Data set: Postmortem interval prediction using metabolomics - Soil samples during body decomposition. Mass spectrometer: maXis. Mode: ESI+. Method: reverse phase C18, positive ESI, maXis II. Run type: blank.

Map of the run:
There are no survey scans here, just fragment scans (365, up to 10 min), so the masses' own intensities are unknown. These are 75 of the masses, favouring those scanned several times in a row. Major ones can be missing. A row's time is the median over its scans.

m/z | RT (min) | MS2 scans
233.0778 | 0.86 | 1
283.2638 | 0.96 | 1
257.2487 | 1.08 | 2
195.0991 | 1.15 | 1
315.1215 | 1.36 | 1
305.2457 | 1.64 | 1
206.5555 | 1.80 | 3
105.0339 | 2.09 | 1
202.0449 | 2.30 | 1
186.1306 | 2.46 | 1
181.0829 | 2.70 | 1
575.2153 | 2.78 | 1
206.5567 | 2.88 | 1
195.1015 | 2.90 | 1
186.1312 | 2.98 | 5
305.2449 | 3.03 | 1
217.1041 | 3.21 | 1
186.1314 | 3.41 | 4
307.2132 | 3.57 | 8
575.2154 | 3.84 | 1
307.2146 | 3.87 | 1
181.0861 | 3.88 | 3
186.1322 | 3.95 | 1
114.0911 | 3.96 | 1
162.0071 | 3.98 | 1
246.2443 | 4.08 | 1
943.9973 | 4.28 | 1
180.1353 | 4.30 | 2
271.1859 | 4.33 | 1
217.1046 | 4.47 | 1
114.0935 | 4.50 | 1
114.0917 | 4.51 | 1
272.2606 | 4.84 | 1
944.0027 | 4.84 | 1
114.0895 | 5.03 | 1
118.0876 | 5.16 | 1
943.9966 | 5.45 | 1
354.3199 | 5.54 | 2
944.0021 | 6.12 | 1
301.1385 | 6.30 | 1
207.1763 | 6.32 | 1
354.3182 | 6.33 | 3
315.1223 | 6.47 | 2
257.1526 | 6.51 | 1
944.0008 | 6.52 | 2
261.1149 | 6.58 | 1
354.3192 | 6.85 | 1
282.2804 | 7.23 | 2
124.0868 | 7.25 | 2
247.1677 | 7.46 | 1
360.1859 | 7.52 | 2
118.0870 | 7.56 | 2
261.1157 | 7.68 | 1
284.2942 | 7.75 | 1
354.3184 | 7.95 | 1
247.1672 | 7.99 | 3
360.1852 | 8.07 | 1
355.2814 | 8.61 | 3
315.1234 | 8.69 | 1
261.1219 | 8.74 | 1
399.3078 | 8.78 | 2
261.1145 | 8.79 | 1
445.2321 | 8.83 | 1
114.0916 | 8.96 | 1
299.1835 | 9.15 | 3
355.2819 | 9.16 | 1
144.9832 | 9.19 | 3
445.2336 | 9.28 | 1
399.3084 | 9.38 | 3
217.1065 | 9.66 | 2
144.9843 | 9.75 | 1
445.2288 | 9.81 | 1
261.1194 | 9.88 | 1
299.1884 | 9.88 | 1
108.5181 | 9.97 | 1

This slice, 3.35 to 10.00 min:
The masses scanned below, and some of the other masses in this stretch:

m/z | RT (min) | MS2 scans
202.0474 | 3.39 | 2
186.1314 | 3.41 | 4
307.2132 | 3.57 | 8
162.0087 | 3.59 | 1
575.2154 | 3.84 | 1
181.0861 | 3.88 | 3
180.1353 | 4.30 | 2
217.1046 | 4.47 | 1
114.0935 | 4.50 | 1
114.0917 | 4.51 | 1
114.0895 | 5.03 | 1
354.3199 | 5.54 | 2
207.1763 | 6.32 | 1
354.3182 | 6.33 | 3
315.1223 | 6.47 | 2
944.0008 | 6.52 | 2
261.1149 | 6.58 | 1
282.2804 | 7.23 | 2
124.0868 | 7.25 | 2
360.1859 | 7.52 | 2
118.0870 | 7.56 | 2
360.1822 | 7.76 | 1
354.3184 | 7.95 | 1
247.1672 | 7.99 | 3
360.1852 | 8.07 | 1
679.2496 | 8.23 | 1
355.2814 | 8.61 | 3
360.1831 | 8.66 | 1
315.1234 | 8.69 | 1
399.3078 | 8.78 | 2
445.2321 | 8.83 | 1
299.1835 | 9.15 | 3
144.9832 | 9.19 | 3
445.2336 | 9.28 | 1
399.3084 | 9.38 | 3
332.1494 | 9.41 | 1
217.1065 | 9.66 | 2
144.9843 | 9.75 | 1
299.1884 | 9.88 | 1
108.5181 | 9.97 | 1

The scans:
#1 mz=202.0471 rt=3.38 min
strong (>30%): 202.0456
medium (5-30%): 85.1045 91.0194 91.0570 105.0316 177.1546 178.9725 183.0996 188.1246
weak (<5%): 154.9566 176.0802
Best ion formula, uncertain: C9H9NNaO3+.

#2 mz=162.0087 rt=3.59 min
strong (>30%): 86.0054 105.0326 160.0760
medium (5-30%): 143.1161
Best ion formula, uncertain: C5H5N3NaS+. Another ion of the same compound would help confirm this. (p = 0.66).
Annotated peaks:
- 86.0054 C3H4NS+ loss of C2HN2Na

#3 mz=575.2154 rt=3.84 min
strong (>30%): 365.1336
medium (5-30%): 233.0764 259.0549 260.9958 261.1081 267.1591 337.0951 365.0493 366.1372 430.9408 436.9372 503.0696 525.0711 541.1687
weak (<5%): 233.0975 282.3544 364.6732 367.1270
Tentative formulas, best first: C26H41O10P2+, score 0.14.

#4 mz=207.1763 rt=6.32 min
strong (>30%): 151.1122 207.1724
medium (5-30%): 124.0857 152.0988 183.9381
Best ion formula, uncertain: C14H23O+. A better scan would help confirm this. (p = 0.70).
Annotated peaks:
- 207.1724 C14H23O+ (precursor)
- 151.1122 C10H15O+ loss of C4H8

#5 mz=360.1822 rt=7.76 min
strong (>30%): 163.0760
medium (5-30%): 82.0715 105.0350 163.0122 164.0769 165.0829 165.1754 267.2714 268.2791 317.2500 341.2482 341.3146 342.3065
The ion is C20H26NO5+. A better scan would help confirm this. (p = 0.95).
Annotated peaks:
- 163.0760 C10H11O2+ loss of C10H15NO3
- 105.0350 C7H5O+

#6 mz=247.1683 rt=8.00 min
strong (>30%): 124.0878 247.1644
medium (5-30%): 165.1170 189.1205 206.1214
Possibly a dimer of the ion at 124.0878. Tentative formulas, best first: C16H23O2+, score 0.11.

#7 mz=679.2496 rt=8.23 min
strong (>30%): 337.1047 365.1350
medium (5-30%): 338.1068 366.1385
Tentative formulas, best first: C40H39O10+, score 0.17.

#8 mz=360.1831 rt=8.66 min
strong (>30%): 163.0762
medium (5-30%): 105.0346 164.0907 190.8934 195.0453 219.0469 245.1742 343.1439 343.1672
[M+NH4]+ of C20H22O5; best candidate, uncertain: Di(propylene glycol) dibenzoate, CC(COCC(C)OC(=O)c1ccccc1)OC(=O)c1ccccc1. (p = 0.55). Likely class: Benzene and substituted derivatives. A better scan would help confirm this.
Annotated peaks:
- 195.0453 C13H7O2+
- 164.0907 C6H14NO4+ loss of C14H12O
- 163.0762 C10H11O2+ loss of C10H15NO3
- 105.0346 C7H5O+
Possible structures for C20H22O5 [M+NH4]+ (probability):
- 0.55 Di(propylene glycol) dibenzoate, CC(COCC(C)OC(=O)c1ccccc1)OC(=O)c1ccccc1
- 0.09 2-(2-benzoyloxypropoxy)propyl benzoate, CC(COC(=O)c1ccccc1)OCC(C)OC(=O)c1ccccc1
- 0.04 2-(1-benzoyloxypropan-2-yloxy)propyl benzoate, CC(COC(=O)c1ccccc1)OC(C)COC(=O)c1ccccc1
- 0.03 3-(3-benzoyloxypropoxy)propyl benzoate, O=C(OCCCOCCCOC(=O)c1ccccc1)c1ccccc1
- 0.29 not listed

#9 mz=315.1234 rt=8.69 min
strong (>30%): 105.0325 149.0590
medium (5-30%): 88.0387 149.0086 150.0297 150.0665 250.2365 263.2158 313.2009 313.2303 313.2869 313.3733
Likely Diethylene glycol dibenzoate, O=C(OCCOCCOC(=O)c1ccccc1)c1ccccc1 (C18H18O5, [M+H]+). (p = 0.85).
Annotated peaks:
- 149.0590 C9H9O2+ loss of C9H10O3
- 105.0325 C7H5O+ benzoyl
Possible structures for C18H18O5 [M+H]+ (probability):
- 0.85 Diethylene glycol dibenzoate, O=C(OCCOCCOC(=O)c1ccccc1)c1ccccc1
- 0.15 not listed

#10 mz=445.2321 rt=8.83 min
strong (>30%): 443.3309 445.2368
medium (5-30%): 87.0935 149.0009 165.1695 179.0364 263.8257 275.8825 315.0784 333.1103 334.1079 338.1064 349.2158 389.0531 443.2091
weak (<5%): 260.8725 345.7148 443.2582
Best ion formula, uncertain: C20H39NaO7P+. Another ion of the same compound would help confirm this.

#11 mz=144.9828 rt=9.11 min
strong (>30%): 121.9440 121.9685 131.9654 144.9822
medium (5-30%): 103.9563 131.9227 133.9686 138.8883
Best ion formula, uncertain: C5H2N2NaS+. A better scan would help confirm this. Much of the strong signal is not assigned to this ion.

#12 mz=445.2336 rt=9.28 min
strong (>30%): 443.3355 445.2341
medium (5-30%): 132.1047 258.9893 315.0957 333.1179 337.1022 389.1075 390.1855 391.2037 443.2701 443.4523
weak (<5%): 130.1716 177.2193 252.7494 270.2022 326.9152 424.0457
Best ion formula, uncertain: C20H39NaO7P+. Another ion of the same compound would help confirm this.

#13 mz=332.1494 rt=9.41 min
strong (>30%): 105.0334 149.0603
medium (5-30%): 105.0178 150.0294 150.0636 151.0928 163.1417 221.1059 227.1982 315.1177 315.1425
The ion is C18H22NO5+. A better scan would help confirm this. (p = 0.91).
Annotated peaks:
- 149.0603 C9H9O2+ loss of C9H13NO3
- 105.0334 C7H5O+
- 105.0178 C3H5O4+

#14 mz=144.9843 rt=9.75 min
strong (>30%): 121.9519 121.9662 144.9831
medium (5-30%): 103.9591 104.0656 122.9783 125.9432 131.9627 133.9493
Reads as inorganic or metal-containing ion. (p = 0.80)

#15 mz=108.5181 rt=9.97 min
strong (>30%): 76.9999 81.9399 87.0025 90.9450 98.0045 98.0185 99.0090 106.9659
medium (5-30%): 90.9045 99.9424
Reads as inorganic or metal-containing ion. A better scan would help confirm this. (p = 0.76)

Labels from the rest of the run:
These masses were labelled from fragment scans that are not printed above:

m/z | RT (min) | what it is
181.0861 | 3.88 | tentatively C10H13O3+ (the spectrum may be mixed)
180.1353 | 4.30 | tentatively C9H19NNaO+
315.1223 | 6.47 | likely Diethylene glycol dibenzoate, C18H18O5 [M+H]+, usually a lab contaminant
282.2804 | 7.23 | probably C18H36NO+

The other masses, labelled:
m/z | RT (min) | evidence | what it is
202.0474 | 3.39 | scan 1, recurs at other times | tentatively C9H9NNaO3+ (perhaps background, or a peak's tail)
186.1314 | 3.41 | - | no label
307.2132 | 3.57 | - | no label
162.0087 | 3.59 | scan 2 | tentatively C5H5N3NaS+
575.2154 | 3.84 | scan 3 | no label
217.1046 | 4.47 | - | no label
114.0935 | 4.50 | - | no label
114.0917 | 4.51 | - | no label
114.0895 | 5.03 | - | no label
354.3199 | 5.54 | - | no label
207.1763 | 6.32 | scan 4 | tentatively C14H23O+
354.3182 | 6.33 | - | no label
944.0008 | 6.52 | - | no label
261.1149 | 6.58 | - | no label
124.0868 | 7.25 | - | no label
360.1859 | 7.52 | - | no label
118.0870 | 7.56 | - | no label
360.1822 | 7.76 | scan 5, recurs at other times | probably C20H26NO5+ (perhaps background, or a peak's tail)
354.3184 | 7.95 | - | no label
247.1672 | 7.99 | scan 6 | no label
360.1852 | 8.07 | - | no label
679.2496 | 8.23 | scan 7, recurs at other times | no label (perhaps background, or a peak's tail)
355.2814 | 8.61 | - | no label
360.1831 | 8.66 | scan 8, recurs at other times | tentatively Di(propylene glycol) dibenzoate, C20H22O5 [M+NH4]+, usually a lab contaminant (perhaps background, or a peak's tail)
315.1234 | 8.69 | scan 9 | likely Diethylene glycol dibenzoate, C18H18O5 [M+H]+, usually a lab contaminant
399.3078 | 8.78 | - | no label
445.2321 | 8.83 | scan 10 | tentatively C20H39NaO7P+
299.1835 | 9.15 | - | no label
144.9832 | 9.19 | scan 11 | tentatively C5H2N2NaS+ (the spectrum may be mixed)
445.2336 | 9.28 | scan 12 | tentatively C20H39NaO7P+
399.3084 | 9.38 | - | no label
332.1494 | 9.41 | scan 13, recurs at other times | probably C18H22NO5+ (perhaps background, or a peak's tail)
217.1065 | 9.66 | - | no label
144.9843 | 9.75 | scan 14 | probably an inorganic or metal-containing ion
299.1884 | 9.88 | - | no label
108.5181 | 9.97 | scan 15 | probably an inorganic or metal-containing ion